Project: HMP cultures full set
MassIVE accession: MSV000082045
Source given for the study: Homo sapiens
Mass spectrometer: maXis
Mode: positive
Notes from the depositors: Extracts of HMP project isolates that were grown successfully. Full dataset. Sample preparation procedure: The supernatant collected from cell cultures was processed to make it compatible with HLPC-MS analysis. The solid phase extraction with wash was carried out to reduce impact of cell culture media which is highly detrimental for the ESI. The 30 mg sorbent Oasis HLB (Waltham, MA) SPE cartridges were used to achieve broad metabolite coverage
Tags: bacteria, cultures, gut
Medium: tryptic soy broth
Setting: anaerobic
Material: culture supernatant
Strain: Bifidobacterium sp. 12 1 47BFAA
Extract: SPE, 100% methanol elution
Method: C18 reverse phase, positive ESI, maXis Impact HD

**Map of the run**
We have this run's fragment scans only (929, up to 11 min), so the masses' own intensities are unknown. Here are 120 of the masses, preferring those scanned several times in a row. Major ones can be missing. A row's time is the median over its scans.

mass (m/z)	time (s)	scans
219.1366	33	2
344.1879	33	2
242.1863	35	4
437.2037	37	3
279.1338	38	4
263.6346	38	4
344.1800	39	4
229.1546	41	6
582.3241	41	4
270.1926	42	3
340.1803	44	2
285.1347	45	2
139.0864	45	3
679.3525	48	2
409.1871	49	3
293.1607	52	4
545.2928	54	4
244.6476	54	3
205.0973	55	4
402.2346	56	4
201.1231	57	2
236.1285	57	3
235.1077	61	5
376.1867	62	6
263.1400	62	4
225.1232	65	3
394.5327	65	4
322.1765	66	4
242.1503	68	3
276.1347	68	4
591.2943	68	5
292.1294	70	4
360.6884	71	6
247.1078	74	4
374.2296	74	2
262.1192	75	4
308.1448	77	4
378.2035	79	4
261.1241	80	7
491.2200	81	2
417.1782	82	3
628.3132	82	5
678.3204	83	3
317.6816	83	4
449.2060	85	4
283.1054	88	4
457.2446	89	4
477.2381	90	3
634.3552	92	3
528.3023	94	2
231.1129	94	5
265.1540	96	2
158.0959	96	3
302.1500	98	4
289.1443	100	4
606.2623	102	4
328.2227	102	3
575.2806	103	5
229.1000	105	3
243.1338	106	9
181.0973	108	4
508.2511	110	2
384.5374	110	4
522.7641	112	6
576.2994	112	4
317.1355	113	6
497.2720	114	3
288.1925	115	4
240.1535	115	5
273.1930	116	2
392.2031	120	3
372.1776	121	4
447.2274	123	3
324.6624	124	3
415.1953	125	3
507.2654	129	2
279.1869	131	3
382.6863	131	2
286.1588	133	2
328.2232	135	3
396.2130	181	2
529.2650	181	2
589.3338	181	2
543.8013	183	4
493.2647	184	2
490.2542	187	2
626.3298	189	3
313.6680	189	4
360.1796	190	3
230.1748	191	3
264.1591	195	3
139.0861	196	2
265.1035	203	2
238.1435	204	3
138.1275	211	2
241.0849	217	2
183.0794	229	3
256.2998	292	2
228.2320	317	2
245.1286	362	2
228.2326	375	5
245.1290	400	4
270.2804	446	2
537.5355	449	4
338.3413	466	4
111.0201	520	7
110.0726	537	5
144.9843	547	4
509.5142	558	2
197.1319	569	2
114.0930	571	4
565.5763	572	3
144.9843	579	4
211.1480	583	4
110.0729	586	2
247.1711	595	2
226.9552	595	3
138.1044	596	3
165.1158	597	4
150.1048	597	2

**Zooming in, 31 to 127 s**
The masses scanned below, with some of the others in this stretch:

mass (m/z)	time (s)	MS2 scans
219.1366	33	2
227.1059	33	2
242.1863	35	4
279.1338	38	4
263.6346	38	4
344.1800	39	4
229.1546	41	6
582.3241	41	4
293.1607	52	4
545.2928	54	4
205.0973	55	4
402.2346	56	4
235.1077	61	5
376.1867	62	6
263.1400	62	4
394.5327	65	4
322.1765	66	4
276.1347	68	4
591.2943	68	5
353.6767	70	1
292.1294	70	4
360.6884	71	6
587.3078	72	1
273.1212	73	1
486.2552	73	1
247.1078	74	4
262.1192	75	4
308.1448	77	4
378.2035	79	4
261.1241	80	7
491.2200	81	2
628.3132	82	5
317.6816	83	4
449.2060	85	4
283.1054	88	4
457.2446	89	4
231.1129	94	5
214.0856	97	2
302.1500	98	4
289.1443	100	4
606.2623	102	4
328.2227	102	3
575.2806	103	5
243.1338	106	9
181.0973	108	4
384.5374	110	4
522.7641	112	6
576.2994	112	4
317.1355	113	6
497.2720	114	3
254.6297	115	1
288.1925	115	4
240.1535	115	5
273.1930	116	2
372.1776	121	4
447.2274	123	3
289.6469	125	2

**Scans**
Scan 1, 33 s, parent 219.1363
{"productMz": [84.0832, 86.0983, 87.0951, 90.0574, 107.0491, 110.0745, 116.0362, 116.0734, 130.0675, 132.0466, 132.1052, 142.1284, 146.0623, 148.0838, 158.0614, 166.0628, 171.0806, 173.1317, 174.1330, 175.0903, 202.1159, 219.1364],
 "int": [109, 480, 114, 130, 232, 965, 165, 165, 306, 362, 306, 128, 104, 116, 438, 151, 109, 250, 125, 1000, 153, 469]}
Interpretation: The ion at 110.0745 would be the monomer if this is a proton-bound dimer. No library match. No confident formula. By mass alone: 173.1317 C13H17+.

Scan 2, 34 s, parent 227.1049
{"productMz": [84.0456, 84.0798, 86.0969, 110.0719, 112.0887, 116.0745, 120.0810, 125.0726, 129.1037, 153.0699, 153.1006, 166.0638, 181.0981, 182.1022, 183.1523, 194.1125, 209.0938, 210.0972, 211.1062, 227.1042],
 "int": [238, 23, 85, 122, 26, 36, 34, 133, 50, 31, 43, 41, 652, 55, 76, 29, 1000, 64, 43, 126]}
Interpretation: Ion formula C15H15O2+; adduct and structure open. A better scan would help confirm this.

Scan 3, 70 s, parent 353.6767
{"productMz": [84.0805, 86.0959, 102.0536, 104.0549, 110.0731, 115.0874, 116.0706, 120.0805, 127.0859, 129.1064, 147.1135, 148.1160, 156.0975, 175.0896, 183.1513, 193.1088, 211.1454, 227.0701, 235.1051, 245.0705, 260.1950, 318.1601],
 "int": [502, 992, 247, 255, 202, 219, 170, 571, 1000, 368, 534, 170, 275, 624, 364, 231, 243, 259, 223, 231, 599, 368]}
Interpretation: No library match. No confident formula. By mass alone: 120.0805 C8H10N+, 116.0706 C5H10NO2+, 115.0874 C5H11N2O+, 102.0536 C4H8NO2+, 86.0959 C5H12N+, 84.0805 C5H10N+. Often a marker: 120.0805 (phenylalanine immonium), 86.0959 (leucine or isoleucine immonium), 84.0805 (lysine or pipecolate immonium); isomers are possible.

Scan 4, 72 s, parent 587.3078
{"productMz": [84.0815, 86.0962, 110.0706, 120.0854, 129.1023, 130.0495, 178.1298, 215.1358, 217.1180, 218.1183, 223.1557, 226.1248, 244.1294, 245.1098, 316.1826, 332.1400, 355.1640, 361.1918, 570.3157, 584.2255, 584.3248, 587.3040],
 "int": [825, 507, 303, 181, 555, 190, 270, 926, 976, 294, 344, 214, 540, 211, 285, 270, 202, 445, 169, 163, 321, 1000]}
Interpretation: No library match. No confident formula. By mass alone: 130.0495 C5H8NO3+, 86.0962 C5H12N+, 84.0815 C5H10N+. Often a marker: 86.0962 (leucine or isoleucine immonium), 84.0815 (lysine or pipecolate immonium); isomers are possible.

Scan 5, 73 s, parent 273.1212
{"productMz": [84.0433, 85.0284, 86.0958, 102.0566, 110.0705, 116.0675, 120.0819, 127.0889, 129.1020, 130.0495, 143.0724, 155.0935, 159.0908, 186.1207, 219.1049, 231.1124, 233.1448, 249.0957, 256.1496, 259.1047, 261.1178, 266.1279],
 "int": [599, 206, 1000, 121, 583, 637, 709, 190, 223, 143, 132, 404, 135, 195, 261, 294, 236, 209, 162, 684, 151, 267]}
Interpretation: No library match. No confident formula. By mass alone: 159.0908 C10H11N2+, 130.0495 C5H8NO3+, 86.0958 C5H12N+, 85.0284 C4H5O2+. Often a marker: 86.0958 (leucine or isoleucine immonium); isomers are possible.

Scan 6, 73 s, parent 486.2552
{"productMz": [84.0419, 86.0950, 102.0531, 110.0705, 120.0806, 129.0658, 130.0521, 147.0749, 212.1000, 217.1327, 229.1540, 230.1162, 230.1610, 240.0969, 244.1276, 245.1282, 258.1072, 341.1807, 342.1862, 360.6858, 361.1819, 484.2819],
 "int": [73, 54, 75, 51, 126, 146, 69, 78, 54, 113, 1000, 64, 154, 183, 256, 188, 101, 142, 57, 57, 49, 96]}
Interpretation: Ion C21H36N5O8+, likely [M+H]+ of C21H35N5O8; structure open.
Ranked candidates for C21H35N5O8 [M+H]+: 0.06 CCC(C)C(NC(=O)C1CCCN1C(=O)C(CCC(N)=O)NC(=O)C(N)CCC(=O)O)C(=O)O (in silico); 0.05 CC(C)CC(NC(=O)C1CCCN1C(=O)C(CCC(N)=O)NC(=O)C(N)CCC(=O)O)C(=O)O (in silico); 0.89 something else
Annotated peaks: m/z 86.0950 C5H12N+; m/z 110.0705 C5H8N3+; m/z 120.0806 C8H10N+; m/z 129.0658 C5H9N2O2+; m/z 217.1327 C13H17N2O+; m/z 229.1540 C11H21N2O3+; m/z 230.1162 C14H16NO2+; m/z 230.1610 C9H20N5O2+; m/z 240.0969 C10H14N3O4+; m/z 244.1276 C10H18N3O4+; m/z 245.1282 C14H17N2O2+; m/z 258.1072 C10H16N3O5+; m/z 341.1807 C15H25N4O5+; m/z 361.1819 C17H29O8+

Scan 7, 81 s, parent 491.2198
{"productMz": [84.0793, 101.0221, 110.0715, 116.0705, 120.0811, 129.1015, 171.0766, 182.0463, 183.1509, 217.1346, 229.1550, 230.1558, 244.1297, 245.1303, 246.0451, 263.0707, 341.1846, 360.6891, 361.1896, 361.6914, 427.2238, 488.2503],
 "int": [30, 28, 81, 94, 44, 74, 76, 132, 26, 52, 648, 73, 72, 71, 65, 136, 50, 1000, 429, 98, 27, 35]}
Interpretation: Ion C20H35N4O8S+, likely [M+H]+ of C20H34N4O8S; structure open.
Annotated peaks: m/z 110.0715 C5H8N3+; m/z 116.0705 C5H10NO2+; m/z 120.0811 C8H10N+; m/z 129.1015 C6H13N2O+; m/z 171.0766 C7H11N2O3+; m/z 217.1346 C13H17N2O+; m/z 229.1550 C11H21N2O3+; m/z 341.1846 C12H29N4O5S+; m/z 361.1896 C15H29N4O4S+

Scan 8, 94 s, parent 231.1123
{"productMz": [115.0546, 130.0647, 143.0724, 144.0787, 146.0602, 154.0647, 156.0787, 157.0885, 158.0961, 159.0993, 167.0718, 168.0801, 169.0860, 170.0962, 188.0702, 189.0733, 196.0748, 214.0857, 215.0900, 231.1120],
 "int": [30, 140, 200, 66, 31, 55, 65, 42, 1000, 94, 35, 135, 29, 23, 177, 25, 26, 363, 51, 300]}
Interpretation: Level 2: Tetrahydroharman-3-carboxylic acid | C13H14N2O2 | [M+H]+ | CC1NC(C(=O)O)Cc2c1[nH]c1ccccc21 No standard was run, so an isomer is possible. Class: Harmala alkaloids.
Annotated peaks: m/z 115.0546 C9H7+; m/z 130.0647 C9H8N+ indolylmethyl (quinolinium); m/z 143.0724 C10H9N+•; m/z 146.0602 C9H8NO+; m/z 154.0647 C11H8N+; m/z 158.0961 C11H12N+; m/z 168.0801 C12H10N+; m/z 170.0962 C12H12N+; m/z 188.0702 C11H10NO2+; m/z 196.0748 C13H10NO+; m/z 214.0857 C13H12NO2+; m/z 231.1120 C13H15N2O2+ precursor

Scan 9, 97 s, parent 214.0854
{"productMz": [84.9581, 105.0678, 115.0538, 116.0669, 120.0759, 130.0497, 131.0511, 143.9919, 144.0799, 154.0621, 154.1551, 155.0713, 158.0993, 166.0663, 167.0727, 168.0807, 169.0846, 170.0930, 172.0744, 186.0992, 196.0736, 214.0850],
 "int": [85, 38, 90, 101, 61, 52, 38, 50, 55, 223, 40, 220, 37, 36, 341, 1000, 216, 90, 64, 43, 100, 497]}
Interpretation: Comes out with scan 8, and the two masses fit one molecule, C13H14N2O2, as [M+H]+ there and [M+H-NH3]+ here. The ion is then C13H12NO2+.
Annotated peaks: m/z 115.0538 C9H7+; m/z 144.0799 C10H10N+; m/z 155.0713 C11H9N+•; m/z 167.0727 C12H9N+•; m/z 168.0807 C12H10N+; m/z 172.0744 C11H10NO+; m/z 196.0736 C13H10NO+; m/z 214.0850 C13H12NO2+ precursor

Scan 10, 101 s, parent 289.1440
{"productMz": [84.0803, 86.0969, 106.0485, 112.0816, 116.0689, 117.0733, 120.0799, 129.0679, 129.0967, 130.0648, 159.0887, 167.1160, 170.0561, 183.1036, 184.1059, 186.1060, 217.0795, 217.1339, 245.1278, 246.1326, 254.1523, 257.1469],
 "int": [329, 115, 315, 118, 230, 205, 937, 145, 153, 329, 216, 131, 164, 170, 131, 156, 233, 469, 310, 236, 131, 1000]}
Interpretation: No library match. No confident formula. By mass alone: 130.0648 C9H8N+, 120.0799 C8H10N+, 86.0969 C5H12N+, 84.0803 C5H10N+. Often a marker: 130.0648 (indole methylene), 120.0799 (phenylalanine immonium), 84.0803 (lysine or pipecolate immonium); isomers are possible.

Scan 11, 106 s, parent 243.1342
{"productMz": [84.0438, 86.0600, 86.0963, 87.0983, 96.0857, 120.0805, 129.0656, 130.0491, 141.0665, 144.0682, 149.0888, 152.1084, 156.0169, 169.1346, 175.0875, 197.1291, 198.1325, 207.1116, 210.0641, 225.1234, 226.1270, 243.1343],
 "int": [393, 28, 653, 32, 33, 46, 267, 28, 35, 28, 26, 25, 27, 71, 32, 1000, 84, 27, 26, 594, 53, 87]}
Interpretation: Ion formula C11H19N2O4+; adduct and structure open. Class: Carboxylic acids and derivatives.
Annotated peaks: m/z 84.0438 C4H6NO+; m/z 86.0963 C5H12N+; m/z 120.0805 C8H10N+; m/z 129.0656 C5H9N2O2+; m/z 197.1291 C10H17N2O2+; m/z 225.1234 C11H17N2O3+; m/z 243.1343 C11H19N2O4+ precursor

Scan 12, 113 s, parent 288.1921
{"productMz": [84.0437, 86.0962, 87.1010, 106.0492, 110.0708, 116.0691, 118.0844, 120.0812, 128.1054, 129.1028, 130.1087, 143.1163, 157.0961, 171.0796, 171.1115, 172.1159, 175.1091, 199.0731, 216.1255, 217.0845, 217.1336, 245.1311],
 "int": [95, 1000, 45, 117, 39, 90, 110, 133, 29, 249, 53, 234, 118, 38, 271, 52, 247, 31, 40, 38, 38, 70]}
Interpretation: Ion C13H26N3O4+, likely [M+H]+ of C13H25N3O4; structure open. Class: Polypeptides.
Ranked candidates for C13H25N3O4 [M+H]+: 0.28 Leu-Gly-Val, CC(C)CC(N)C(=O)NCC(=O)NC(C(=O)O)C(C)C; 0.17 Ile-Gly-Val, CCC(C)C(N)C(=O)NCC(=O)NC(C(=O)O)C(C)C; 0.55 something else
Annotated peaks: m/z 84.0437 C4H6NO+; m/z 86.0962 C5H12N+; m/z 106.0492 C3H8NO3+; m/z 116.0691 C5H10NO2+; m/z 120.0812 C8H10N+; m/z 129.1028 C6H13N2O+; m/z 143.1163 C7H15N2O+; m/z 157.0961 C7H13N2O2+; m/z 171.1115 C8H15N2O2+; m/z 175.1091 C10H13N3+•

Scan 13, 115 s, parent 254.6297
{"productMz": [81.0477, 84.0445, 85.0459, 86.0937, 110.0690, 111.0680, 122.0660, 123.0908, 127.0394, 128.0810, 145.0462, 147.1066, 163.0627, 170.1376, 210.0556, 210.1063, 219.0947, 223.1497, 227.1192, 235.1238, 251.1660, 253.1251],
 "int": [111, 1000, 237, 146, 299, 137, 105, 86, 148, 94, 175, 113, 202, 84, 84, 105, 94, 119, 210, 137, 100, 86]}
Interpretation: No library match. No confident formula.

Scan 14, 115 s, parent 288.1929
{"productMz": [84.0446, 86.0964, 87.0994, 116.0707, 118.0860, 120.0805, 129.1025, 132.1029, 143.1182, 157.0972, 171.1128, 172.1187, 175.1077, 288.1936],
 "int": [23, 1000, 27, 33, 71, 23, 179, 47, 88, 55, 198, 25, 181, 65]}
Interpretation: Ion C13H26N3O4+, likely [M+H]+ of C13H25N3O4; structure open.
Ranked candidates for C13H25N3O4 [M+H]+: 0.10 Gly-Val-Leu, CC(C)CC(NC(=O)C(NC(=O)CN)C(C)C)C(=O)O; 0.08 Gly-Leu-Val, CC(C)CC(NC(=O)CN)C(=O)NC(C(=O)O)C(C)C; 0.07 Leu-Gly-Val, CC(C)CC(N)C(=O)NCC(=O)NC(C(=O)O)C(C)C; 0.06 Gly-Ile-Val, CCC(C)C(NC(=O)CN)C(=O)NC(C(=O)O)C(C)C; 0.05 Gly-Val-Ile, CCC(C)C(NC(=O)C(NC(=O)CN)C(C)C)C(=O)O; 0.64 something else
Annotated peaks: m/z 86.0964 C5H12N+; m/z 118.0860 C5H12NO2+; m/z 129.1025 C6H13N2O+; m/z 143.1182 C7H15N2O+; m/z 157.0972 C7H13N2O2+; m/z 171.1128 C8H15N2O2+; m/z 175.1077 C7H15N2O3+; m/z 288.1936 C13H26N3O4+ precursor

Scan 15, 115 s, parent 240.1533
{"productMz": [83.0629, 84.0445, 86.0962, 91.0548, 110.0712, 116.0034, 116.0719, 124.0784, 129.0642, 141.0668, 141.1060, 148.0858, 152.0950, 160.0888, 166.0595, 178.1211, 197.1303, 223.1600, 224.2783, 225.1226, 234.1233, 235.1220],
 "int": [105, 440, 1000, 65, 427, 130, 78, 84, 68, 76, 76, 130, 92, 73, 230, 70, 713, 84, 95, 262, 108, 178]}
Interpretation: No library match. No confident formula. By mass alone: 91.0548 C7H7+, 86.0962 C5H12N+. Often a marker: 86.0962 (leucine or isoleucine immonium); isomers are possible.

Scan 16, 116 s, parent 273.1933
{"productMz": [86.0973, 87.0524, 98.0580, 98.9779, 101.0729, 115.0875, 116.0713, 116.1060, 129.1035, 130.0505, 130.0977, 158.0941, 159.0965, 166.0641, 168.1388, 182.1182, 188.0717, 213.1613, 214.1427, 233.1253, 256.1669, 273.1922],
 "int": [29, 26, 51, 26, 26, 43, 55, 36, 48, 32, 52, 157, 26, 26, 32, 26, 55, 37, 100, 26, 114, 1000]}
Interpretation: Ion C12H25N4O3+, likely [M+H]+ of C12H24N4O3; structure open.

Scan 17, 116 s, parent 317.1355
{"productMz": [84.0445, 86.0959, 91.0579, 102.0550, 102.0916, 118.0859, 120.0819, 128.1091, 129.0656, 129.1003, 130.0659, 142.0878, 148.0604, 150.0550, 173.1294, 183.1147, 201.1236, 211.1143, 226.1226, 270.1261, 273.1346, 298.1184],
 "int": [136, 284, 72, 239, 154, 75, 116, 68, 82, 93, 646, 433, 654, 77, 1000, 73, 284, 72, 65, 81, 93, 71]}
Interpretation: Ion C13H21N2O7+, likely [M+H]+ of C13H20N2O7; structure open. Class: Carboxylic acids and derivatives. A better scan would help confirm this.
Annotated peaks: m/z 84.0445 C4H6NO+; m/z 86.0959 C5H12N+; m/z 102.0550 C4H8NO2+; m/z 102.0916 C5H12NO+; m/z 118.0859 C5H12NO2+; m/z 129.0656 C5H9N2O2+; m/z 130.0659 C9H8N+; m/z 148.0604 C5H10NO4+; m/z 150.0550 C8H8NO2+; m/z 201.1236 C9H17N2O3+

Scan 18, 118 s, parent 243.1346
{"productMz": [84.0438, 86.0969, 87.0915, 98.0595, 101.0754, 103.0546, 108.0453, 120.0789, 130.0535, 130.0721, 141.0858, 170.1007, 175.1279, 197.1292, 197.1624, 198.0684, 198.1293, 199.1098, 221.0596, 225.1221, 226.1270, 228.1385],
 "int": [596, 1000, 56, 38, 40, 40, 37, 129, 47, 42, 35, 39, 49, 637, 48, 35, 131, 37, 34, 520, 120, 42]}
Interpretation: Ion C11H19N2O4+, likely [M+H]+ of C11H18N2O4; structure open. Class: Carboxylic acids and derivatives.
Ranked candidates for C11H18N2O4 [M+H]+: 0.38 CC(C)CC1NC(=O)C(CCC(=O)O)NC1=O; 0.06 Pyroglutamylleucine, CC(C)CC(NC(=O)C1CCC(=O)N1)C(=O)O; 0.06 3-(5-butan-2-yl-3,6-dioxopiperazin-2-yl)propanoic acid, CCC(C)C1NC(=O)C(CCC(=O)O)NC1=O; 0.50 something else
Annotated peaks: m/z 84.0438 C4H6NO+; m/z 86.0969 C5H12N+; m/z 87.0915 C4H11N2+; m/z 103.0546 C8H7+; m/z 197.1292 C10H17N2O2+; m/z 225.1221 C11H17N2O3+

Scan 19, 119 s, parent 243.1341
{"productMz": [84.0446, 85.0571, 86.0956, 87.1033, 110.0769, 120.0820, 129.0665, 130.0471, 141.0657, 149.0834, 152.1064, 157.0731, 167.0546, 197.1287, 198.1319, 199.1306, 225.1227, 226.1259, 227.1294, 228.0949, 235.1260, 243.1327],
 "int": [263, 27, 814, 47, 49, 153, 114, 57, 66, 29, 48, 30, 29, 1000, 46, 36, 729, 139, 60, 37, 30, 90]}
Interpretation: Ion formula C11H19N2O4+; adduct and structure open. Class: Carboxylic acids and derivatives.
Annotated peaks: m/z 84.0446 C4H6NO+; m/z 86.0956 C5H12N+; m/z 129.0665 C5H9N2O2+; m/z 141.0657 C6H9N2O2+; m/z 152.1064 C9H14NO+; m/z 197.1287 C10H17N2O2+; m/z 225.1227 C11H17N2O3+; m/z 243.1327 C11H19N2O4+ precursor

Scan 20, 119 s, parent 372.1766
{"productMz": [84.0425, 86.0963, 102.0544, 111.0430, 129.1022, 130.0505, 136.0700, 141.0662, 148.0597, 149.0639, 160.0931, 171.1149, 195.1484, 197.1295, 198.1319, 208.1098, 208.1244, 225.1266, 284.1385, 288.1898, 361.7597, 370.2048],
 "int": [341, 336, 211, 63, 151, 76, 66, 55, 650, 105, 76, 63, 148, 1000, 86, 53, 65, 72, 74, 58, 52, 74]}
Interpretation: Best ion formula, uncertain: C16H26N3O7+.
Annotated peaks: m/z 86.0963 C5H12N+; m/z 102.0544 C4H8NO2+; m/z 111.0430 C6H7O2+; m/z 129.1022 C6H13N2O+; m/z 130.0505 C5H8NO3+; m/z 141.0662 C6H9N2O2+; m/z 148.0597 C5H10NO4+; m/z 195.1484 C11H19N2O+; m/z 288.1898 C13H26N3O4+

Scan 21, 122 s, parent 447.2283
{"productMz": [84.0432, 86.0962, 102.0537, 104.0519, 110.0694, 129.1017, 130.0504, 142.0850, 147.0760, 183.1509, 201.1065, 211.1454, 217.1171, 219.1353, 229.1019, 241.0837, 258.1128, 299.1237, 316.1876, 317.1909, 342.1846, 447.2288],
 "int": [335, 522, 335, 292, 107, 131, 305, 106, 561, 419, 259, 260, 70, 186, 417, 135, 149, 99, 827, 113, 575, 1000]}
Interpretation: Ion C19H35N4O6S+, likely [M+H]+ of C19H34N4O6S; structure open.
Annotated peaks: m/z 86.0962 C5H12N+; m/z 102.0537 C4H8NO2+; m/z 104.0519 C4H10NS+; m/z 129.1017 C6H13N2O+; m/z 130.0504 C5H8NO3+; m/z 142.0850 C7H12NO2+; m/z 147.0760 C5H11N2O3+; m/z 201.1065 C9H17N2OS+; m/z 217.1171 C9H17N2O4+; m/z 219.1353 C12H17N3O+•; m/z 258.1128 C7H20N3O5S+; m/z 299.1237 C13H19N2O6+; m/z 342.1846 C16H28N3O3S+; m/z 447.2288 C19H35N4O6S+ precursor

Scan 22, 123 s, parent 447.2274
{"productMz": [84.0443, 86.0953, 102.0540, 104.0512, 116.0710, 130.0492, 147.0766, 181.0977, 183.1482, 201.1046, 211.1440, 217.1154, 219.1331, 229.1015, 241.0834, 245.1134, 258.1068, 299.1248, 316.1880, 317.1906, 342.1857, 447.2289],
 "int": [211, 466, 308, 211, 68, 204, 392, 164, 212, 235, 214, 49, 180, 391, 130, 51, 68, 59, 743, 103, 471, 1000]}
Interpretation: Ion C19H35N4O6S+, likely [M+H]+ of C19H34N4O6S; structure open.
Annotated peaks: m/z 84.0443 C4H6NO+; m/z 86.0953 C5H12N+; m/z 102.0540 C4H8NO2+; m/z 116.0710 C5H10NO2+; m/z 130.0492 C5H8NO3+; m/z 147.0766 C5H11N2O3+; m/z 181.0977 C9H13N2O2+; m/z 183.1482 C10H19N2O+; m/z 201.1046 C9H17N2OS+; m/z 211.1440 C11H19N2O2+; m/z 219.1331 C9H19N2O4+; m/z 245.1134 C10H17N2O5+; m/z 258.1068 C10H16N3O5+; m/z 342.1857 C16H28N3O3S+

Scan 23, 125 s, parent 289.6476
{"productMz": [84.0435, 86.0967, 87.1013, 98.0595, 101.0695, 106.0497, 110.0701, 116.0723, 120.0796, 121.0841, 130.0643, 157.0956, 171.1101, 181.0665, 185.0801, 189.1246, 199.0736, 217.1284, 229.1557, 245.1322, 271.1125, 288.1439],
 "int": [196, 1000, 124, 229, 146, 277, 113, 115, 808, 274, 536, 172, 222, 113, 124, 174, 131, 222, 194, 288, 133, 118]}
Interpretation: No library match. No confident formula. By mass alone: 86.0967 C5H12N+. Often a marker: 86.0967 (leucine or isoleucine immonium); isomers are possible.

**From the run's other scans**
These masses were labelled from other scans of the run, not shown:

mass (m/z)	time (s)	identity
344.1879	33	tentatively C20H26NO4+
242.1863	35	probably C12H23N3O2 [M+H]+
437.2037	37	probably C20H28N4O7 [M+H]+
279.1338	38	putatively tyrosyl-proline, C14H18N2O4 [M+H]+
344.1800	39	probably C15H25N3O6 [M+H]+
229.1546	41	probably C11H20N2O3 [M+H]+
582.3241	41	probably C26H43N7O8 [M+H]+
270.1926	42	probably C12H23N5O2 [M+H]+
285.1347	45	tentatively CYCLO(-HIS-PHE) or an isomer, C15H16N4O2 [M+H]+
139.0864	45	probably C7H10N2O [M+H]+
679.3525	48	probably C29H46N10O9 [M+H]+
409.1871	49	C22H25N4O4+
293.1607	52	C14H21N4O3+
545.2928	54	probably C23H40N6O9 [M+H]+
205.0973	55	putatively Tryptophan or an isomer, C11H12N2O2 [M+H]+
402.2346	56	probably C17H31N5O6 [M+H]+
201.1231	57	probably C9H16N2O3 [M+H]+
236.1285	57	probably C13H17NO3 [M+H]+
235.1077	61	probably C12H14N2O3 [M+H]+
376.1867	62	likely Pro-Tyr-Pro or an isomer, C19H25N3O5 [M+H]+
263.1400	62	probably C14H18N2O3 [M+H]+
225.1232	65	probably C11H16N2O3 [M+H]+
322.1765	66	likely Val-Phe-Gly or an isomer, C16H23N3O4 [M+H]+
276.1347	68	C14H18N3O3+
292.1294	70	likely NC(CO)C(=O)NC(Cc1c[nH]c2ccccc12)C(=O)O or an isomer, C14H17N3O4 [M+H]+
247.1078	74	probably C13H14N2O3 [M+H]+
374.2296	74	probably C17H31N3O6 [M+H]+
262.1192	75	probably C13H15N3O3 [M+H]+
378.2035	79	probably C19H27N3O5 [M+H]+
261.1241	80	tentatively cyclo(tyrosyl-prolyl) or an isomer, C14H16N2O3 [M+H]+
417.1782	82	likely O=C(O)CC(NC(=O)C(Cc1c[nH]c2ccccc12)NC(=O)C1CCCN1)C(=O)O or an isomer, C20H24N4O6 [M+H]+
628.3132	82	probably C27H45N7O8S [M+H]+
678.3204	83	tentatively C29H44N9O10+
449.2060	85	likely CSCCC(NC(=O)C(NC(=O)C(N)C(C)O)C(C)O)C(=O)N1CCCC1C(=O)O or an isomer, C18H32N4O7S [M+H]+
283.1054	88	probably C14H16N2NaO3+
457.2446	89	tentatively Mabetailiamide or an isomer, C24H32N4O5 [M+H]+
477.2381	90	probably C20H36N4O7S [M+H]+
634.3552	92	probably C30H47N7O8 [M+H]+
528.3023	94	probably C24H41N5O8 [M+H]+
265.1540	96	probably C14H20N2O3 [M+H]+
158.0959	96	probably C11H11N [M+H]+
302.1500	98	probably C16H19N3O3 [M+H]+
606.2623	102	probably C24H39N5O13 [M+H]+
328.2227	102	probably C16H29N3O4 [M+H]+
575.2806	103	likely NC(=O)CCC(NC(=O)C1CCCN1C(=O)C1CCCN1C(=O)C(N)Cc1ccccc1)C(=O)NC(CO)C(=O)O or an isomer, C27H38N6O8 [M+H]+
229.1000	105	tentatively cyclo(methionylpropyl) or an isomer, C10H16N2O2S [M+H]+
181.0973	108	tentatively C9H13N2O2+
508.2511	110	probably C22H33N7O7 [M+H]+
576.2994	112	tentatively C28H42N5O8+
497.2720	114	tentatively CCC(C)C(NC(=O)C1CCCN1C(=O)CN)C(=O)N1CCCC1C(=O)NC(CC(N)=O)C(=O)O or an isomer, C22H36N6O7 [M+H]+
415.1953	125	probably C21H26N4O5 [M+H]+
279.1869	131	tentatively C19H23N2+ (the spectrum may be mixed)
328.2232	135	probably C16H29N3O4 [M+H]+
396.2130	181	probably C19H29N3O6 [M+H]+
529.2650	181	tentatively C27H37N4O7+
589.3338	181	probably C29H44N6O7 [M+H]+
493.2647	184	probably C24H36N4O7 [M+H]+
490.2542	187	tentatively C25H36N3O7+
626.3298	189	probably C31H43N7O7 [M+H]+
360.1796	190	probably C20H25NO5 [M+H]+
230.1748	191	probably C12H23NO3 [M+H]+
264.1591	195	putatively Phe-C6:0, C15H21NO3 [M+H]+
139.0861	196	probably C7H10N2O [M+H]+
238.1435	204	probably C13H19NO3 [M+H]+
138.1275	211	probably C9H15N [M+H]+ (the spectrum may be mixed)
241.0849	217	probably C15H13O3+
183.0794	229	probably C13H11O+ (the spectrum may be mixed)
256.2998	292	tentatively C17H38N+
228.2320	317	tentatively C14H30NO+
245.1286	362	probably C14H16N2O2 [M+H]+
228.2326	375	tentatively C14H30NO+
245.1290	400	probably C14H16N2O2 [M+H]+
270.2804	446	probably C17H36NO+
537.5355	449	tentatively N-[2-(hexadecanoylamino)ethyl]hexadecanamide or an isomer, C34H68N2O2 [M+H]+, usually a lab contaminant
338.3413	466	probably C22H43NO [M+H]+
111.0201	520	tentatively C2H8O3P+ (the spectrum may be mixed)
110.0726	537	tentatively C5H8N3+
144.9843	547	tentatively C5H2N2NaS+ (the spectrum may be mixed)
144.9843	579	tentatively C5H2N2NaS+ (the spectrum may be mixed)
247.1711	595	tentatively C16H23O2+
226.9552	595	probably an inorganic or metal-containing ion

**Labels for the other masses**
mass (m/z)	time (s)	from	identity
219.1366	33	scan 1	unknown
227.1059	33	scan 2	probably C15H15O2+
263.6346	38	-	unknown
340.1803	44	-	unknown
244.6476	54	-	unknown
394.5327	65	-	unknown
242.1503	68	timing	probably [M+NH4]+ of the molecule that gives 225.1232 (C11H16N2O3)
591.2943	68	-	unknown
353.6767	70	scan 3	unknown
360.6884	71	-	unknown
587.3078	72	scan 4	unknown
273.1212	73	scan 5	unknown
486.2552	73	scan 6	probably C21H35N5O8 [M+H]+
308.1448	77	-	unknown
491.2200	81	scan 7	probably C20H34N4O8S [M+H]+
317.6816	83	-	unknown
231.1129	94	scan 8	putatively Tetrahydroharman-3-carboxylic acid, C13H14N2O2 [M+H]+
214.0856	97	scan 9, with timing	probably [M+H-NH3]+ of the molecule that gives 231.1129 (putatively Tetrahydroharman-3-carboxylic acid)
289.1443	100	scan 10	unknown
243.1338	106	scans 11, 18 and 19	probably C11H18N2O4 [M+H]+
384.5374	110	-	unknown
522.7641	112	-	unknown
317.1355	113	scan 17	probably C13H20N2O7 [M+H]+
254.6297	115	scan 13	unknown
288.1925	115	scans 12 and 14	probably C13H25N3O4 [M+H]+
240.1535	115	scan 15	unknown
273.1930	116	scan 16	probably C12H24N4O3 [M+H]+
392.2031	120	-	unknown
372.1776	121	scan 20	tentatively C16H26N3O7+
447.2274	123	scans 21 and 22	probably C19H34N4O6S [M+H]+
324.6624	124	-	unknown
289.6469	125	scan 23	unknown
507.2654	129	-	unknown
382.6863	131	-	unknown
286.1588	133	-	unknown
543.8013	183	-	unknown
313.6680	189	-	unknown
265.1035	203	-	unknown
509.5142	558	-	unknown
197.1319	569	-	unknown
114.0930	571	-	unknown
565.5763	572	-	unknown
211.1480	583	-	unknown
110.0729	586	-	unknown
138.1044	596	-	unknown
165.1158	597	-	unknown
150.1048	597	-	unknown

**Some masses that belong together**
- At 65 s, 2 masses probably come from one molecule, C11H16N2O3: 225.1232 [M+H]+ and 242.1503 [M+NH4]+.
- At 94 s, 2 masses probably come from one molecule, putatively Tetrahydroharman-3-carboxylic acid (C13H14N2O2): 231.1129 [M+H]+ and 214.0856 [M+H-NH3]+.